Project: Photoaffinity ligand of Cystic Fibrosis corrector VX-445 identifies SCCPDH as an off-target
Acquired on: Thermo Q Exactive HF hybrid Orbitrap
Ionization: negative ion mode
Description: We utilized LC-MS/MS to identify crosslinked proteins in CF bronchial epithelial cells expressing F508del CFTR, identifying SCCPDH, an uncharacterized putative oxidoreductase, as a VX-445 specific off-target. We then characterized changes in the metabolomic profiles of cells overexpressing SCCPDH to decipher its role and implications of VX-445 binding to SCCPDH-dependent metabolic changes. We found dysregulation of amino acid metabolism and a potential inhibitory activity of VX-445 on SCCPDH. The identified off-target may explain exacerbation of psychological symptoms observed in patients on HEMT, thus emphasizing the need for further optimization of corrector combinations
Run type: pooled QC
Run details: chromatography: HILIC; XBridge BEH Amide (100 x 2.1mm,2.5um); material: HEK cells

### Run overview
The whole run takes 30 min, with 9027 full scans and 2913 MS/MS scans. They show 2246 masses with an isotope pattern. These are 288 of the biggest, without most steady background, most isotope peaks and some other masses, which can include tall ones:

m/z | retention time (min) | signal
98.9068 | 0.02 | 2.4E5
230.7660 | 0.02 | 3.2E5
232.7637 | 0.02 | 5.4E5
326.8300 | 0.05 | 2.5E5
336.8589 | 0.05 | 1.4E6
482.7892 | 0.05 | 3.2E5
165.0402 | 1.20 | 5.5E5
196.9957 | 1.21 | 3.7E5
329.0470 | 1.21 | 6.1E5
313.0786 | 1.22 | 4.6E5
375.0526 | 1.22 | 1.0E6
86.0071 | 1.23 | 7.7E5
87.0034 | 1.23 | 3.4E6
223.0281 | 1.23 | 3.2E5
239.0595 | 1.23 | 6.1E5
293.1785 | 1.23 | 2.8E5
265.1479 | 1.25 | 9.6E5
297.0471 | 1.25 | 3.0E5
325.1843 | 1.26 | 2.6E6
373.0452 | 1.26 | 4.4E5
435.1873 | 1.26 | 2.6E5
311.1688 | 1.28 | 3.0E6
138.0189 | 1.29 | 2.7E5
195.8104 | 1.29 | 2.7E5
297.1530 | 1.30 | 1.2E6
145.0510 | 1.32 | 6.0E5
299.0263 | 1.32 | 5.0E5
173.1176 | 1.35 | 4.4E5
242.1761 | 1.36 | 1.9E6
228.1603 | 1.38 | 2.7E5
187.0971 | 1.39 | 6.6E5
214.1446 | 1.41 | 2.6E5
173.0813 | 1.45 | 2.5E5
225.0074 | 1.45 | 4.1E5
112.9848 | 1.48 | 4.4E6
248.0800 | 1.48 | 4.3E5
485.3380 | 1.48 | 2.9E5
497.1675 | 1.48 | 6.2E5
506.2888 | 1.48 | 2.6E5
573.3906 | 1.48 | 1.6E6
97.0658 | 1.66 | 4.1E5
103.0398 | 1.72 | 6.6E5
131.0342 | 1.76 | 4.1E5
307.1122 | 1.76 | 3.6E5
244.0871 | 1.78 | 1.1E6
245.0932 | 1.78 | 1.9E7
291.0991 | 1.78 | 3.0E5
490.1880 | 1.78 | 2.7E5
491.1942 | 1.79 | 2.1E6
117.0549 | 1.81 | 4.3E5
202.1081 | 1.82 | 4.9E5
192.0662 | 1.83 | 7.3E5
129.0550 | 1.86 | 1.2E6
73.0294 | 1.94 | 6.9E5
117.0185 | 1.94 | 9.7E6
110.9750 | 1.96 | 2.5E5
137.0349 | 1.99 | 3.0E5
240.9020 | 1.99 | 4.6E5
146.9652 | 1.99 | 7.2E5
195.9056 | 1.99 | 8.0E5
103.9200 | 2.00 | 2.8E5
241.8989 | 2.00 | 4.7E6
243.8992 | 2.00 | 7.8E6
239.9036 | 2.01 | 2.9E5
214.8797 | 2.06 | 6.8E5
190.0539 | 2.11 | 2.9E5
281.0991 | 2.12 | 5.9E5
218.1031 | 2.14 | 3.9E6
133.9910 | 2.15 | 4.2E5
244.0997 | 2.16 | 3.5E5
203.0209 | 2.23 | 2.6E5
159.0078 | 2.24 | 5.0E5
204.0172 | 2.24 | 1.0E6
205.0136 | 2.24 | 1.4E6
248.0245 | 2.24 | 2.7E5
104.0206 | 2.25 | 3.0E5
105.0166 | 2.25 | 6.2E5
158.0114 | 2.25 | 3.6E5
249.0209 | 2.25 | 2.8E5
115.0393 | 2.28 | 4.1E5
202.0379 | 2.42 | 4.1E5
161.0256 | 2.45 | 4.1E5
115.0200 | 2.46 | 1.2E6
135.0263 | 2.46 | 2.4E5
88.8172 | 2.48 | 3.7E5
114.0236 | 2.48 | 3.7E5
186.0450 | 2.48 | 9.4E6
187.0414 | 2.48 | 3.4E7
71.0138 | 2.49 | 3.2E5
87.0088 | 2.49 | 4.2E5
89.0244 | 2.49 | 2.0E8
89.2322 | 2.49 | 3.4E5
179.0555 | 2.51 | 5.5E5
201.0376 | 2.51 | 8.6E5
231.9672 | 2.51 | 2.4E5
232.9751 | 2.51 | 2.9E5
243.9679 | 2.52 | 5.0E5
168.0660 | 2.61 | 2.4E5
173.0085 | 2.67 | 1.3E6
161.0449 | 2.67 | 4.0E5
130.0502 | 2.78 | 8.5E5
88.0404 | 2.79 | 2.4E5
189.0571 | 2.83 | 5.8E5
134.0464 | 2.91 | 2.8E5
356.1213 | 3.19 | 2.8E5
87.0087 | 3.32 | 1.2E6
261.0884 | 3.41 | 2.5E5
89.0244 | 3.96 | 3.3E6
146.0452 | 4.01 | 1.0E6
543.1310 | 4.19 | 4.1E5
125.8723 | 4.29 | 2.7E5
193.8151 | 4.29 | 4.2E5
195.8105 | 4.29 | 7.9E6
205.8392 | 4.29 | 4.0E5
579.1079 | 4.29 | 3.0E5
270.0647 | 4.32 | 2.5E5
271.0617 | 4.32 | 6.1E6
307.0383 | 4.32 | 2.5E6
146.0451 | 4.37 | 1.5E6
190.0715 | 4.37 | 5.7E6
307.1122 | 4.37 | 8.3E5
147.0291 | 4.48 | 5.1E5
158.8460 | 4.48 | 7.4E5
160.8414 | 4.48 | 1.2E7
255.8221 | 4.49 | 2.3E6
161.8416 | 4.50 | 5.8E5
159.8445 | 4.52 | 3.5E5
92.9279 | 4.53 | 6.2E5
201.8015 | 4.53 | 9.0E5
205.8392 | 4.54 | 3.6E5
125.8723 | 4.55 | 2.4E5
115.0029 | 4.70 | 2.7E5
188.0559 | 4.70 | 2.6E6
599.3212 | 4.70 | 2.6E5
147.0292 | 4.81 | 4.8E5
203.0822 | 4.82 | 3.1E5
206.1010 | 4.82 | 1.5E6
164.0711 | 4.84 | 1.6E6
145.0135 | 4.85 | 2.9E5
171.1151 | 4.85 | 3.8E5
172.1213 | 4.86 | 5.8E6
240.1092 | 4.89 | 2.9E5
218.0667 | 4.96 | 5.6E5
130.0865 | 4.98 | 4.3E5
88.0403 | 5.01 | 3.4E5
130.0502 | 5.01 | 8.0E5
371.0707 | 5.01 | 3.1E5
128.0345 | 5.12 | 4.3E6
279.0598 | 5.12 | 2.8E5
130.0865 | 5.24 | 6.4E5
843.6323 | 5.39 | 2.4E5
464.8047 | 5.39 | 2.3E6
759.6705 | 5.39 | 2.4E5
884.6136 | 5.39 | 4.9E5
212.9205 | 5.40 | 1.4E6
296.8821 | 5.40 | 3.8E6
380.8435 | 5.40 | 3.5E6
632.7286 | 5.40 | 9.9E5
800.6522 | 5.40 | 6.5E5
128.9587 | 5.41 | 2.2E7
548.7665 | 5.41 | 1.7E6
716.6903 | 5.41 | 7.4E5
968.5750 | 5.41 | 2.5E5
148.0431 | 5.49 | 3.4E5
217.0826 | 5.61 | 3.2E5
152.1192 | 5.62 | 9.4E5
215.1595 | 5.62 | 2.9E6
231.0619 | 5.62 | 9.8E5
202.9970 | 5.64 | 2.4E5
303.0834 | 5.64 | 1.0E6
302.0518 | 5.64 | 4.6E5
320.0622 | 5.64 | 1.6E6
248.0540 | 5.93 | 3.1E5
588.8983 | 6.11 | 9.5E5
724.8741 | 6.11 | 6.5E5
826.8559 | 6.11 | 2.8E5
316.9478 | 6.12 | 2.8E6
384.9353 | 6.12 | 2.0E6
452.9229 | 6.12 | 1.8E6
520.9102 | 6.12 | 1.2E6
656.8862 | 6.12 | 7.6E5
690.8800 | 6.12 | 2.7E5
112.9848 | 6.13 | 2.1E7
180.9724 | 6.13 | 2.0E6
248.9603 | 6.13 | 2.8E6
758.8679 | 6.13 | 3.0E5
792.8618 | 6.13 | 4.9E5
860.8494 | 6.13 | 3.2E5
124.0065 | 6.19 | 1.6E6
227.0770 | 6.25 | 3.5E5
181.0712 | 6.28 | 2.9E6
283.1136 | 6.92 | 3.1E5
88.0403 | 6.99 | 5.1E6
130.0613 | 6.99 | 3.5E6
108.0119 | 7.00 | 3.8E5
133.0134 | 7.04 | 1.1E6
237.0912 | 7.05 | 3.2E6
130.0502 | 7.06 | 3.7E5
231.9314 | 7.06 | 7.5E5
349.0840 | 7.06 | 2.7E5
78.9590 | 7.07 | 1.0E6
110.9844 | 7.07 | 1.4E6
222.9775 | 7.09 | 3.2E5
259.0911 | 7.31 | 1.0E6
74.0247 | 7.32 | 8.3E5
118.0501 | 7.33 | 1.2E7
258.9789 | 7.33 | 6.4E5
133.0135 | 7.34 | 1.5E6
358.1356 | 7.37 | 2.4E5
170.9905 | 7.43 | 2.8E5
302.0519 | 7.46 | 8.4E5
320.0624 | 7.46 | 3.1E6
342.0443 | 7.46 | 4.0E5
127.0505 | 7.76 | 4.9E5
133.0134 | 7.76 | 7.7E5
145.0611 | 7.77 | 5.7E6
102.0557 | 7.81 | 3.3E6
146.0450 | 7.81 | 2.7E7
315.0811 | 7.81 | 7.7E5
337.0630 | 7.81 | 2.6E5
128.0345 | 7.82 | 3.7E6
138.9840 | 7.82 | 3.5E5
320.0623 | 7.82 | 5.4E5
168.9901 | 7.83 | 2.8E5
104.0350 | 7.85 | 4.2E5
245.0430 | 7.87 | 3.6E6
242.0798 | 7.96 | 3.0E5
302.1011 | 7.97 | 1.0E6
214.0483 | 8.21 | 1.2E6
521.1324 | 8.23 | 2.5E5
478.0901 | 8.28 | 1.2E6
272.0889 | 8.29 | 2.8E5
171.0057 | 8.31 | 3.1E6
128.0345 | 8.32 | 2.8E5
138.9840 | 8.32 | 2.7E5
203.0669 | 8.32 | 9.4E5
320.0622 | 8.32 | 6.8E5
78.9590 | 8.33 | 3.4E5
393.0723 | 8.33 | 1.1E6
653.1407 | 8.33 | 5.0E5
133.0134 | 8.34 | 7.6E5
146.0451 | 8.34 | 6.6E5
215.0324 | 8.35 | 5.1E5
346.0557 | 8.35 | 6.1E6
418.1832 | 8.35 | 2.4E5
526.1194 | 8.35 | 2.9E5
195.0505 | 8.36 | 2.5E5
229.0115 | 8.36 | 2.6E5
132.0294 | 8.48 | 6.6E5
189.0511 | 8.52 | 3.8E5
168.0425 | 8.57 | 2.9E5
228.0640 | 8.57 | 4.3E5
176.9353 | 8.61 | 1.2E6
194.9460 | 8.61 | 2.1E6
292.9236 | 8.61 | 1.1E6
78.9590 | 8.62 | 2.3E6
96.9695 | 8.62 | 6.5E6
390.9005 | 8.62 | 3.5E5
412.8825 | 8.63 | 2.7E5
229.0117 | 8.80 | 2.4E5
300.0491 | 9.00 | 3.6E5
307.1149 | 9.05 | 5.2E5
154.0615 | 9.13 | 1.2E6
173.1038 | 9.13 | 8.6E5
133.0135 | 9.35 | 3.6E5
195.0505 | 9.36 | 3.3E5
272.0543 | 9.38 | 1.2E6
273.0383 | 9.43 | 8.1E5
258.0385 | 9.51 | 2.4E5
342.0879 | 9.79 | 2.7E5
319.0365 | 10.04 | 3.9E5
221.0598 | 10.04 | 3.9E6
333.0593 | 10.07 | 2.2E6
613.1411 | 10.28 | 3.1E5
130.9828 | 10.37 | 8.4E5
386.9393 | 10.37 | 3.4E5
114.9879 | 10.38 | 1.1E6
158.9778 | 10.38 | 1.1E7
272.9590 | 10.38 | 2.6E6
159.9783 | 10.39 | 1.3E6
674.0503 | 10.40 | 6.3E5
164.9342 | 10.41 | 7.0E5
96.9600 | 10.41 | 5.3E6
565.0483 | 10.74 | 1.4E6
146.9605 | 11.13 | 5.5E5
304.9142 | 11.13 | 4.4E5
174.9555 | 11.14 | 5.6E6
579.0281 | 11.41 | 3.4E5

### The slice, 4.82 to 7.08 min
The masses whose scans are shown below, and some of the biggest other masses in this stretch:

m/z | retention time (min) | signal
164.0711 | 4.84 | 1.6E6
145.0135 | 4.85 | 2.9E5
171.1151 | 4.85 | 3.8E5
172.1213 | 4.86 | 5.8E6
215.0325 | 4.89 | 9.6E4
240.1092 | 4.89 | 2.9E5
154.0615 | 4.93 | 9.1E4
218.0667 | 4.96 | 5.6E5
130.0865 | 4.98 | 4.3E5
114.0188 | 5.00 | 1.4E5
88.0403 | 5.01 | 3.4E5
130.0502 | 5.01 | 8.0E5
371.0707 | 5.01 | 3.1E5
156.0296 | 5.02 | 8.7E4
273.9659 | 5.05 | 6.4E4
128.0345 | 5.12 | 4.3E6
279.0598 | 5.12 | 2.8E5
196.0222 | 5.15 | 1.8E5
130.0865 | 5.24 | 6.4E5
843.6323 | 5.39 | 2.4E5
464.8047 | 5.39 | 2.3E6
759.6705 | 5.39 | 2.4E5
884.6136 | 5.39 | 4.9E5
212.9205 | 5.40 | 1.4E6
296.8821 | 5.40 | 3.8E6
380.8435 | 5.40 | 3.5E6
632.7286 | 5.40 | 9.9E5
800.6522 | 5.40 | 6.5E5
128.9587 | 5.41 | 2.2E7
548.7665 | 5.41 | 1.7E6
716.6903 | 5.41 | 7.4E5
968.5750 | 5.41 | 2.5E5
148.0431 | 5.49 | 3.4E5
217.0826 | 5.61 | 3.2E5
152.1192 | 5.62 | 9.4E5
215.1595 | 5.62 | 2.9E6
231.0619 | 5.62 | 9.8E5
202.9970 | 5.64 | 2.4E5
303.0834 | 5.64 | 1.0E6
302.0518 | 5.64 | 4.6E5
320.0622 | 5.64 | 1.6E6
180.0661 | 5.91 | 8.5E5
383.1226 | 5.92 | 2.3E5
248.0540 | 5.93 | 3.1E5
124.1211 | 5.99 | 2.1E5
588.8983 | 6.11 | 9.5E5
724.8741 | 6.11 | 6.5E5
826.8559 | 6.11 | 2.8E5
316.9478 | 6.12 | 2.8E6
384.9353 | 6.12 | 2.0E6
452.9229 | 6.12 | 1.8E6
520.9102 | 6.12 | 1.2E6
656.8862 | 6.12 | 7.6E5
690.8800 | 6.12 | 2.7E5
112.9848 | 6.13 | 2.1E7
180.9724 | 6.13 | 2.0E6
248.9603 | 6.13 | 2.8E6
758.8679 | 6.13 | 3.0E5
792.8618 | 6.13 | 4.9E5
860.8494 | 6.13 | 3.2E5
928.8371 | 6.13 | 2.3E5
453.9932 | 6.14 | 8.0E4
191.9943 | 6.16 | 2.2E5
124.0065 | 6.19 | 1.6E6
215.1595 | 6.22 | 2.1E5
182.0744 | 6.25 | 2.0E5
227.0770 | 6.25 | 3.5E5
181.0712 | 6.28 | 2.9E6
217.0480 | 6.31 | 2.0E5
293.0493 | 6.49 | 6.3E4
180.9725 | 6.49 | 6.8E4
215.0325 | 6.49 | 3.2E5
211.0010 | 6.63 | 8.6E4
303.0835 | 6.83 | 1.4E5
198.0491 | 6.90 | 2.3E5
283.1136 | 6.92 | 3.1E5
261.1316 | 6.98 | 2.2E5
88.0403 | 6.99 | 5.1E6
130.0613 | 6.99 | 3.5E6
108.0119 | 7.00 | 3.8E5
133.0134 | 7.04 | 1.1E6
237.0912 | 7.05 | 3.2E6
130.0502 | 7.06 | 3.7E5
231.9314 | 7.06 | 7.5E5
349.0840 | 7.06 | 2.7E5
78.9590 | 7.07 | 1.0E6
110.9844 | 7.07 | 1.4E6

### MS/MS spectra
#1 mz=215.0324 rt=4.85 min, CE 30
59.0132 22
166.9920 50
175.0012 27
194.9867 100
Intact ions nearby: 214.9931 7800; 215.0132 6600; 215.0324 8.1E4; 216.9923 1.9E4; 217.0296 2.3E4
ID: Tentative composition C5H12O7P-.

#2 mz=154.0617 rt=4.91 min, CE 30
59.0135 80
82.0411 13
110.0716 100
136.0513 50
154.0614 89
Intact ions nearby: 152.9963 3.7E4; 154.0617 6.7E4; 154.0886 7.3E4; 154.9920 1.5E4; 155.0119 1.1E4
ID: Ion formula C6H8N3O2-; adduct and structure open. Confidence 0.94. Likely class: Azoles.
Peaks:
- 59.0135: C2H3O2- (C4H5N3 lost)
- 82.0411: C3H4N3- (C3H4O2 lost)
- 110.0716: C5H8N3- (CO2 lost)
- 136.0513: C6H6N3O- (H2O lost)
- 154.0614: precursor

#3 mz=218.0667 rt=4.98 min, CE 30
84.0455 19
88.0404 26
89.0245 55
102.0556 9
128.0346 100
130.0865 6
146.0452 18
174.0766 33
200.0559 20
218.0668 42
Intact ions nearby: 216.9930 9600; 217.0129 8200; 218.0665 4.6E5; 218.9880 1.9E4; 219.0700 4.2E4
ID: Ion formula C8H12NO6-; adduct and structure open. Confidence 0.98.
Peaks:
- 84.0455: C4H6NO- (C4H6O5 lost)
- 88.0404: C3H6NO2- (C5H6O4 lost)
- 89.0245: C3H5O3- (C5H7NO3 lost)
- 102.0556: C4H8NO2- (C4H4O4 lost)
- 128.0346: C5H6NO3- (C3H6O3 lost)
- 130.0865: C6H12NO2- (C2O4 lost)
- 146.0452: C5H8NO4- (C3H4O2 lost)
- 174.0766: C7H12NO4- (CO2 lost)
- 200.0559: C8H10NO5- (H2O lost)
- 218.0668: precursor

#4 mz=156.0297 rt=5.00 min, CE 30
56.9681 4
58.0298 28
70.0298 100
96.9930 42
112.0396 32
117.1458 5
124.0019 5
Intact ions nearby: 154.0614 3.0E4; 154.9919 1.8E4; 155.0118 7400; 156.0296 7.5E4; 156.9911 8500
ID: Ion formula C6H6NO4-; adduct and structure open. Confidence 1.00.
Peaks:
- 58.0298: C2H4NO- (C4H2O3 lost)
- 70.0298: C3H4NO- (C3H2O3 lost)
- 96.9930: C4HO3- (C2H5NO lost)
- 112.0396: C5H6NO2- (CO2 lost)

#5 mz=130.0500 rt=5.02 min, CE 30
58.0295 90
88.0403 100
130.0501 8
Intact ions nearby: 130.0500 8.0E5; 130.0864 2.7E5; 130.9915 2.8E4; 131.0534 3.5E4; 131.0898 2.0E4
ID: Ion formula C5H8NO3-; adduct and structure open. Confidence 1.00.
Peaks:
- 58.0295: C2H4NO- (C3H4O2 lost)
- 88.0403: C3H6NO2- (C2H2O lost)
- 130.0501: precursor

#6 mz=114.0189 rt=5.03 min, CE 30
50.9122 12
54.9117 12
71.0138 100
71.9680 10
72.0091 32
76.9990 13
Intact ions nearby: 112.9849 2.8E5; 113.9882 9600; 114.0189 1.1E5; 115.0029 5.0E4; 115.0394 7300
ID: Ion C4H4NO3-, likely [M-H]- of C4H5NO3; structure open. Confidence 0.91.
Peaks:
- 71.0138: C3H3O2- (HNCO lost)
- 72.0091: C2H2NO2- (C2H2O lost)
Possible structures for C4H5NO3 [M-H]- (probability):
- N-Hydroxysuccinimide, O=C1CCC(=O)N1O, p=31%
- 4-oxoazetidine-2-carboxylic acid, O=C1CC(C(=O)O)N1, p=11%
- other, p=58%

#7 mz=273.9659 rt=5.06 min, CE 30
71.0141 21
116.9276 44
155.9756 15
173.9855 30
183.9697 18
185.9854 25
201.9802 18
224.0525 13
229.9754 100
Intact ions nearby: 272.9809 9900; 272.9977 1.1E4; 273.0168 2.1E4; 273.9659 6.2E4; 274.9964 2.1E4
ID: Reads as inorganic or metal-containing ion. Confidence 0.65.

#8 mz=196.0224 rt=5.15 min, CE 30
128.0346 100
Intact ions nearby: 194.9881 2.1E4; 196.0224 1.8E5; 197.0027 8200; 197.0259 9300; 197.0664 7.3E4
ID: [M-H+HCOONa]- of C5H7NO3, probably Pyroglutamic acid, O=C1CCC(C(=O)O)N1. Another ion of the same compound would help confirm this. Confidence 0.72.
Peaks:
- 128.0346: C5H6NO3- (CHNaO2 lost)

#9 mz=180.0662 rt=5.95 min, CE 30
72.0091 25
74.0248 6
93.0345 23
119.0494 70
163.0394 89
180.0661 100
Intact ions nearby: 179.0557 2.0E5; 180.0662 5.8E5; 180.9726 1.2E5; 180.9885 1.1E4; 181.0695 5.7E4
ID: Neutral formula C9H11NO3 ([M-H]-); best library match Tyrosine, SMILES NC(Cc1ccc(O)cc1)C(=O)O.
Peaks:
- 72.0091: C2H2NO2- (C7H8O lost)
- 74.0248: C2H4NO2- glycinate
- 93.0345: C6H5O- (C3H5NO2 lost)
- 119.0494: C8H7O- (CH3NO2 lost)
- 163.0394: C9H7O3- (NH3 lost)
- 180.0661: precursor

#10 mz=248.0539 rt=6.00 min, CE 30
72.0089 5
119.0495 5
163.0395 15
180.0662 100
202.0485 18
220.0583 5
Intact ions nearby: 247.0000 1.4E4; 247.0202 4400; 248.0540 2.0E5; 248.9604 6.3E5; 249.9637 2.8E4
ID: Comes out with scan 9, and the two masses fit one molecule, C9H11NO3, as [M-H]- there and [M-H+HCOONa]- here. So this ion is probably C10H11NNaO5-.
Peaks:
- 72.0089: C2H2NO2- (C8H9NaO3 lost)
- 119.0495: C8H7O- (C2H4NNaO4 lost)
- 163.0395: C9H7O3- (CH4NNaO2 lost)
- 180.0662: C9H10NO3- (CHNaO2 lost)
- 202.0485: C9H9NNaO3- (CH2O2 lost)
- 220.0583: C9H11NNaO4- (CO lost)

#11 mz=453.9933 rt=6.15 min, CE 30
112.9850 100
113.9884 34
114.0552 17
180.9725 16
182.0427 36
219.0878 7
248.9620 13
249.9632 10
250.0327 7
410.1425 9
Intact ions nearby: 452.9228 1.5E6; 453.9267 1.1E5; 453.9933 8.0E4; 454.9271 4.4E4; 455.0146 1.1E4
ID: Likely salt cluster ion: C10H9NO8F6Na3-. Confidence 0.56. The spectrum may be mixed.

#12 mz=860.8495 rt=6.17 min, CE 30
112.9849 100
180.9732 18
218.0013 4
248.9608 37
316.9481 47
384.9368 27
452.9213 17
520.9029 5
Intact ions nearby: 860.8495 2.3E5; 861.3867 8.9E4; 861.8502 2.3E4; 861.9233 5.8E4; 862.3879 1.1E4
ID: Likely salt cluster ion: C13H9O22F6Na10-. Confidence 0.63.

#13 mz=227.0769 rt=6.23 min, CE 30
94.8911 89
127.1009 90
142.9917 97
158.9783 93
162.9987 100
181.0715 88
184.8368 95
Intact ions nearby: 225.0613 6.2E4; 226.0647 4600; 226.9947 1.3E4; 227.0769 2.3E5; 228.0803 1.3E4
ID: Tentative composition C7H15O8-. Some main peaks are unassigned, so the spectrum may be mixed.

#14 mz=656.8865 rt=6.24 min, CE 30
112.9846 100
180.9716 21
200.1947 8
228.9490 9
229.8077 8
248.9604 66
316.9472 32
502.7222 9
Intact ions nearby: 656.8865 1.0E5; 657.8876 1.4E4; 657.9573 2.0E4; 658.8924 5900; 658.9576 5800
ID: Reads as inorganic or metal-containing ion. Confidence 0.80.

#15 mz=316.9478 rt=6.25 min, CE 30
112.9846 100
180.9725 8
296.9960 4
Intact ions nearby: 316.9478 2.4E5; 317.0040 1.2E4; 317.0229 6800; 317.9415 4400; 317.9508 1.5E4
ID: Reads as inorganic or metal-containing ion. Confidence 0.80.

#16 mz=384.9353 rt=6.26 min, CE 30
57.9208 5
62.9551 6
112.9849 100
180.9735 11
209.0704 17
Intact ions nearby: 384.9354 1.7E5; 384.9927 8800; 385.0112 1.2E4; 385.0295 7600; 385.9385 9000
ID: Reads as inorganic or metal-containing ion. Confidence 0.65.

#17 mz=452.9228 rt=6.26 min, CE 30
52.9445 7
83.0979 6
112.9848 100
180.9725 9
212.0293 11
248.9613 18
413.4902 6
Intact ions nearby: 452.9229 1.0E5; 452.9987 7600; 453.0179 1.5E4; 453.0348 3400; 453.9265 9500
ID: Reads as inorganic or metal-containing ion. Confidence 0.80.

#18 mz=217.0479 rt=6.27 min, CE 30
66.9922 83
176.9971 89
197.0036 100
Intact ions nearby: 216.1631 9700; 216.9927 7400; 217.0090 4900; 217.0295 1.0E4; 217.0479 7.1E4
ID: Ion formula C6H14ClO6-; adduct and structure open. Another ion of the same compound would help confirm this.

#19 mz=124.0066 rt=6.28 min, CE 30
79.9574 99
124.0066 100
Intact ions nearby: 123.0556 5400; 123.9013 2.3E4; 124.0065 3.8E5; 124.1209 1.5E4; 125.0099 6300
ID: Reads as inorganic or metal-containing ion. Confidence 0.80.

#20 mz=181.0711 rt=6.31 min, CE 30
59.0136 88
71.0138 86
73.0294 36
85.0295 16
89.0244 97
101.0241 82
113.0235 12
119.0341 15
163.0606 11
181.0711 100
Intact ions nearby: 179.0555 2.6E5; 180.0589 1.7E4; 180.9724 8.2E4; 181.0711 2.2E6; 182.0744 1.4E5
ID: Tentative: Mannitol (C6H14O6, [M-H]-), C(O)(C(O)CO)C(O)C(O)CO, or a close isomer.
Peaks:
- 59.0136: C2H3O2- (C4H10O4 lost)
- 71.0138: C3H3O2-
- 73.0294: C3H5O2- (C3H8O4 lost)
- 85.0295: C4H5O2-
- 89.0244: C3H5O3- (C3H8O3 lost)
- 101.0241: C4H5O3-
- 113.0235: C5H5O3-
- 119.0341: C4H7O4- (C2H6O2 lost)
- 163.0606: C6H11O5- (H2O lost)
- 181.0711: precursor

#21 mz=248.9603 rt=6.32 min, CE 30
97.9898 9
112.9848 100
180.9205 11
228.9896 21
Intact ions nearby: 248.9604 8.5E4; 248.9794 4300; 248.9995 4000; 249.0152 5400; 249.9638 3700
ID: Reads as inorganic or metal-containing ion. Confidence 0.65.

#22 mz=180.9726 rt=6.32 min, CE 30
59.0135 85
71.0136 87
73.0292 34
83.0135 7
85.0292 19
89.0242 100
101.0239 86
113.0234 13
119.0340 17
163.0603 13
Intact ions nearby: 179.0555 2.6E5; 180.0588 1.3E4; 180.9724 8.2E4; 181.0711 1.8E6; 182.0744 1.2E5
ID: Formula candidates: C4H6O4PS-, score 0.29. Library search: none. The spectrum may be mixed.

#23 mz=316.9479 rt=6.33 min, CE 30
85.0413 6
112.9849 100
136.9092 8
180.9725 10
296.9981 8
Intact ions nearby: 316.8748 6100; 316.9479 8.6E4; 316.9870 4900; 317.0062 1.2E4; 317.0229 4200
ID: Reads as inorganic or metal-containing ion. Confidence 0.65.

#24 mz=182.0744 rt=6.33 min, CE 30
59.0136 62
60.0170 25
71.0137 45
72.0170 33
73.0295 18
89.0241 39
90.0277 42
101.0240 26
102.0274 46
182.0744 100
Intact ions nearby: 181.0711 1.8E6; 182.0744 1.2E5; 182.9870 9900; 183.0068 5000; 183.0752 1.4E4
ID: Ion formula C6H13O6-; adduct and structure open. The selected precursor is its M+1 isotope peak.

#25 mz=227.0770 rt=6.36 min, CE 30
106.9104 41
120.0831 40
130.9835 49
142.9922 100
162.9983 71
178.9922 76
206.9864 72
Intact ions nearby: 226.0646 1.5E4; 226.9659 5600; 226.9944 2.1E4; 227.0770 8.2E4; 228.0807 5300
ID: Elutes with scan 20, and the two masses fit one molecule, C6H14O6, as [M-H]- there and [M+HCOO]- here. That would make the ion C7H15O8-.

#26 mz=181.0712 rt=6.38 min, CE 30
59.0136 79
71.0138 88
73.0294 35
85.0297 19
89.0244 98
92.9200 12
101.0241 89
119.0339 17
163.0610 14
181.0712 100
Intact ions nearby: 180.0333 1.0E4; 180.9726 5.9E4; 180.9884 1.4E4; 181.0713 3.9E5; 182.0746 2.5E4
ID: [M-H]- of C6H14O6. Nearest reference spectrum Mannitol, OCC(O)C(O)C(O)C(O)CO; the fit is partial, so an isomer is as likely.
Peaks:
- 59.0136: C2H3O2- (C4H10O4 lost)
- 71.0138: C3H3O2-
- 73.0294: C3H5O2- (C3H8O4 lost)
- 85.0297: C4H5O2-
- 89.0244: C3H5O3- (C3H8O3 lost)
- 101.0241: C4H5O3-
- 119.0339: C4H7O4- (C2H6O2 lost)
- 163.0610: C6H11O5- (H2O lost)
- 181.0712: precursor

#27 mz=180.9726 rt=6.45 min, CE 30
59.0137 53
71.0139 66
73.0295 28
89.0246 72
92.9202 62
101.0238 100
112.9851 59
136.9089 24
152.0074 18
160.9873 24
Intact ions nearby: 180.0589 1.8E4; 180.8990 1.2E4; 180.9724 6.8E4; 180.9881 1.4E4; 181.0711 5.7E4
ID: Reads as inorganic or metal-containing ion. This scan alone may not settle the call. Confidence 0.78. The spectrum may be mixed.

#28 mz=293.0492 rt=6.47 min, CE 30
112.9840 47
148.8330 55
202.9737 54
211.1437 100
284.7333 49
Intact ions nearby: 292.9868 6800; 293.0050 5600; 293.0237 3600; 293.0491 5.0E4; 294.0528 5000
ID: Reads as inorganic or metal-containing ion. Confidence 0.65.

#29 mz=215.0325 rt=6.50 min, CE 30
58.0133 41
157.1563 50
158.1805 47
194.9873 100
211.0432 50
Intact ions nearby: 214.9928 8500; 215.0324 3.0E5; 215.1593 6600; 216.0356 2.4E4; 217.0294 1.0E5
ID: Tentative composition C5H12O7P-.

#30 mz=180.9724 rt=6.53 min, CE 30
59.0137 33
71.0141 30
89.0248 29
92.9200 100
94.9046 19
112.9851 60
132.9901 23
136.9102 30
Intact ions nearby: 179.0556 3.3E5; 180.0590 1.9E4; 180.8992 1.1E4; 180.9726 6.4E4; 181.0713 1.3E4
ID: Reads as inorganic or metal-containing ion. Confidence 0.80.

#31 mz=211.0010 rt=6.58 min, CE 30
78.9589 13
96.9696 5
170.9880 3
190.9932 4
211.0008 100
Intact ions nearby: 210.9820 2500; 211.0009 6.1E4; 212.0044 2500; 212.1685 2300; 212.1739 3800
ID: Ion formula C5H8O7P-; adduct and structure open. Confidence 0.92.
Peaks:
- 78.9589: O3P- (C5H8O4 lost)
- 96.9696: H2O4P- (C5H6O3 lost)
- 211.0008: precursor

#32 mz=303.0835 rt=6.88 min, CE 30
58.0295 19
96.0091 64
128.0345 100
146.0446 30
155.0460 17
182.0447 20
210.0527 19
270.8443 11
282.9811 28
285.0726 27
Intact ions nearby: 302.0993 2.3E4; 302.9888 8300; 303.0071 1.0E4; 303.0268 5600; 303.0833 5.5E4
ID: Formula C11H16N2O8, ion [M-H]-. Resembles spaglumic acid (CC(=O)NC(CC(=O)O)C(=O)NC(CCC(=O)O)C(=O)O) but not peak for peak; possibly an isomer.
Peaks:
- 58.0295: C2H4NO-
- 96.0091: C4H2NO2-
- 128.0345: C5H6NO3- (C6H9NO5 lost)
- 146.0446: C5H8NO4- (C6H7NO4 lost)
- 155.0460: C6H7N2O3- (C5H8O5 lost)
- 182.0447: C8H8NO4- (C3H7NO4 lost)
- 285.0726: C11H13N2O7- (H2O lost)

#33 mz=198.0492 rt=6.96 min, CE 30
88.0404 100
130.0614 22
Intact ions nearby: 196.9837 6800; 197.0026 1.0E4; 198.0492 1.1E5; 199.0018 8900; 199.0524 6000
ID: Ion C5H9N3NaO4-, likely [M-H+HCOONa]- of C4H9N3O2; structure open. Another ion of the same compound would help confirm this. Confidence 0.89.
Peaks:
- 88.0404: C3H6NO2- (C2H3N2NaO2 lost)
- 130.0614: C4H8N3O2- (CHNaO2 lost)

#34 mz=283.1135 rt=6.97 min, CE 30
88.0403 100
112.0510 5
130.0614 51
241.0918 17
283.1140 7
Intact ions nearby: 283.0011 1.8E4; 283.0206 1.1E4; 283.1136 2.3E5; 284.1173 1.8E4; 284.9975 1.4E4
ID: Comes out with scan 33, and the two masses fit one molecule, C4H9N3O2, as [M-H+HCOONa]- there and [2M+Na-2H]- here. So this ion is probably C8H16N6NaO4-.
Peaks:
- 88.0403: C3H6NO2- (C5H10N5NaO2 lost)
- 112.0510: C4H6N3O- (C4H10N3NaO3 lost)
- 130.0614: C4H8N3O2- (C4H8N3NaO2 lost)
- 241.0918: C7H14N4NaO4- (CH2N2 lost)
- 283.1140: precursor

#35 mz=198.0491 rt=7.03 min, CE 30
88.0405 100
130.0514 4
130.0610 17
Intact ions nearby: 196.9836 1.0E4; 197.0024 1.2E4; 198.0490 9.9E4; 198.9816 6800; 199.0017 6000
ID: Ion C5H9N3NaO4-, likely [M-H+HCOONa]- of C4H9N3O2; structure open. Another ion of the same compound would help confirm this. Confidence 0.91.
Peaks:
- 88.0405: C3H6NO2- (C2H3N2NaO2 lost)
- 130.0514: C5H8NO3- (HN2NaO lost)

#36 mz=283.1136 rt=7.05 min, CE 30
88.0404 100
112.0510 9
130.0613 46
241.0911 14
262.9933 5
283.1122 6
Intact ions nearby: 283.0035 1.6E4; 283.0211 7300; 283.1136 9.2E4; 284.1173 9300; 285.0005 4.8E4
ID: Comes out with scan 33, and the two masses fit one molecule, C4H9N3O2, as [M-H+HCOONa]- there and [2M+Na-2H]- here. That would make the ion C8H16N6NaO4-.
Peaks:
- 88.0404: C3H6NO2- (C5H10N5NaO2 lost)
- 112.0510: C4H6N3O- (C4H10N3NaO3 lost)
- 130.0613: C4H8N3O2- (C4H8N3NaO2 lost)
- 241.0911: C7H14N4NaO4- (CH2N2 lost)
- 283.1122: precursor

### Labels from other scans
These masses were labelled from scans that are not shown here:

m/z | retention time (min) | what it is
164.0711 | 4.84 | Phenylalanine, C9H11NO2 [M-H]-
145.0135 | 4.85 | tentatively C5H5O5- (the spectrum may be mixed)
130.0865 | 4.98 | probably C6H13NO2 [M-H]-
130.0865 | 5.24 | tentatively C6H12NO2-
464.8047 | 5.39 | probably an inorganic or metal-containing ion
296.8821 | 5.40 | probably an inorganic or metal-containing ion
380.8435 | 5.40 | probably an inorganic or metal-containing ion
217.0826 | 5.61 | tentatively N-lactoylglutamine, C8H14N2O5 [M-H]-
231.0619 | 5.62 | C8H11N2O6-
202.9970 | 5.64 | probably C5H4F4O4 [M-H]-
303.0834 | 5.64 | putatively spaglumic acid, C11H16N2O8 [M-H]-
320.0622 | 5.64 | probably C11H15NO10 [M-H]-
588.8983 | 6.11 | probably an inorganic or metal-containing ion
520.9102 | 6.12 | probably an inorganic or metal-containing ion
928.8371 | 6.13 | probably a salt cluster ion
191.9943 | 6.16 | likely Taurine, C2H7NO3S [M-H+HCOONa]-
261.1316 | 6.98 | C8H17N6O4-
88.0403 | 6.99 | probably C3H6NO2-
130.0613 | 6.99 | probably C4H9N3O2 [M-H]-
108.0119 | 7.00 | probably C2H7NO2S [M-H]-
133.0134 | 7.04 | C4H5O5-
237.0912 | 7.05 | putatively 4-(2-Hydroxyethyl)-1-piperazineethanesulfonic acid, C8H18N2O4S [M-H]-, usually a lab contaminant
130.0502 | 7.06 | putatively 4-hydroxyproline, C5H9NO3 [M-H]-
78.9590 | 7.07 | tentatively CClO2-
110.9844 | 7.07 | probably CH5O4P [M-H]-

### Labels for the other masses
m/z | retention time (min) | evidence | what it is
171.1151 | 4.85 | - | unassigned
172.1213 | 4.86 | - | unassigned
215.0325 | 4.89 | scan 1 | tentatively C5H12O7P-
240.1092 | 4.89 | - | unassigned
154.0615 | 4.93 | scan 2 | C6H8N3O2-
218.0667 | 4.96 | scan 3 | C8H12NO6-
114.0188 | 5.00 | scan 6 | probably C4H5NO3 [M-H]-
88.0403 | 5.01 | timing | probably an in-source fragment of the molecule that gives 130.0502 (C5H8NO3-)
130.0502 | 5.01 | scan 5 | C5H8NO3-
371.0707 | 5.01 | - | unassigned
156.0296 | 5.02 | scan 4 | C6H6NO4-
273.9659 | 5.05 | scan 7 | probably an inorganic or metal-containing ion
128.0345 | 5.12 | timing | probably [M-H]- of the molecule that gives 196.0222 (likely Pyroglutamic acid)
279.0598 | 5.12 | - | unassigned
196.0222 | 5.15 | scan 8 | likely Pyroglutamic acid, C5H7NO3 [M-H+HCOONa]-
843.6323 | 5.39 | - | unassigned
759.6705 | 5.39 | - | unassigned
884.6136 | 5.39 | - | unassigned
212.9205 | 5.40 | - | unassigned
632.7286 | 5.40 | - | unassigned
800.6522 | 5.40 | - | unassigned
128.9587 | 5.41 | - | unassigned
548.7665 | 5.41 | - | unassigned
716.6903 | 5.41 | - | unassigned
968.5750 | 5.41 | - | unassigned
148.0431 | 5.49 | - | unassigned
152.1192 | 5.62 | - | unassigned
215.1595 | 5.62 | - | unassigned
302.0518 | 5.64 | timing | probably [M-H-H2O]- of the molecule that gives 320.0622 (C11H15NO10)
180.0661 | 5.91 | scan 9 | putatively Tyrosine, C9H11NO3 [M-H]-
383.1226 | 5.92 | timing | probably [2M+Na-2H]- of the molecule that gives 180.0661 (putatively Tyrosine)
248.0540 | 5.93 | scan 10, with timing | probably [M-H+HCOONa]- of the molecule that gives 180.0661 (putatively Tyrosine)
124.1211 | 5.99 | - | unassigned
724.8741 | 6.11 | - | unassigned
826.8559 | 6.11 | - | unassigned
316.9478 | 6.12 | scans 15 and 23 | probably an inorganic or metal-containing ion
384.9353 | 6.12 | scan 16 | probably an inorganic or metal-containing ion
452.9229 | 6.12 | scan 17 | probably an inorganic or metal-containing ion
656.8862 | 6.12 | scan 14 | probably an inorganic or metal-containing ion
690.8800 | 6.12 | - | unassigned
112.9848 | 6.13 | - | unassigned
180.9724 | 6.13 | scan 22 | unassigned
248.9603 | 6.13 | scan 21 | probably an inorganic or metal-containing ion
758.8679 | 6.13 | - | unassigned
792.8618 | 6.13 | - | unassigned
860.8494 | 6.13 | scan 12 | probably a salt cluster ion
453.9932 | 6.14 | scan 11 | probably a salt cluster ion
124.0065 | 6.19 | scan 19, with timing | probably [M-H]- of the molecule that gives 191.9943 (likely Taurine)
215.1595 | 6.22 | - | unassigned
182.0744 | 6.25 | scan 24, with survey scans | probably an isotope peak of 181.0712
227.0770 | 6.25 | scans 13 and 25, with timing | probably [M+HCOO]- of the molecule that gives 181.0712 (tentatively Mannitol or an isomer)
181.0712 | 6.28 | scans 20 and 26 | tentatively Mannitol or an isomer, C6H14O6 [M-H]-
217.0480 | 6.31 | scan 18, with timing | probably [M+Cl]- of the molecule that gives 181.0712 (tentatively Mannitol or an isomer)
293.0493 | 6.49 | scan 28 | probably an inorganic or metal-containing ion
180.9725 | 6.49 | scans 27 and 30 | probably an inorganic or metal-containing ion
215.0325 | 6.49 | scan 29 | tentatively C5H12O7P-
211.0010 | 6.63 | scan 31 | C5H8O7P-
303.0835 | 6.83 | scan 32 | tentatively spaglumic acid or an isomer, C11H16N2O8 [M-H]-
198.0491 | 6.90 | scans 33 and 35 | probably C4H9N3O2 [M-H+HCOONa]-
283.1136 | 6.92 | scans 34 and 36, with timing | probably [2M+Na-2H]- of the molecule that gives 198.0491 (C4H9N3O2)
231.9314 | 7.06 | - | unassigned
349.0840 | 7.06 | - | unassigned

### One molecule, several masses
- At 5.15 min, 2 masses probably come from one molecule, likely Pyroglutamic acid (C5H7NO3): 196.0222 [M-H+HCOONa]- and 128.0345 [M-H]-.
- At 5.64 min, 2 masses probably come from one molecule, C11H15NO10: 320.0622 [M-H]- and 302.0518 [M-H-H2O]-.
- At 5.91 min, 3 masses probably come from one molecule, putatively Tyrosine (C9H11NO3): 180.0661 [M-H]-, 248.0540 [M-H+HCOONa]- and 383.1226 [2M+Na-2H]-.
- At 6.16 min, 2 masses probably come from one molecule, likely Taurine (C2H7NO3S): 191.9943 [M-H+HCOONa]- and 124.0065 [M-H]-.
- At 6.28 min, 3 masses probably come from one molecule, tentatively Mannitol or an isomer (C6H14O6): 181.0712 [M-H]-, 227.0770 [M+HCOO]- and 217.0480 [M+Cl]-.
- At 6.90 min, 2 masses probably come from one molecule, C4H9N3O2: 198.0491 [M-H+HCOONa]- and 283.1136 [2M+Na-2H]-.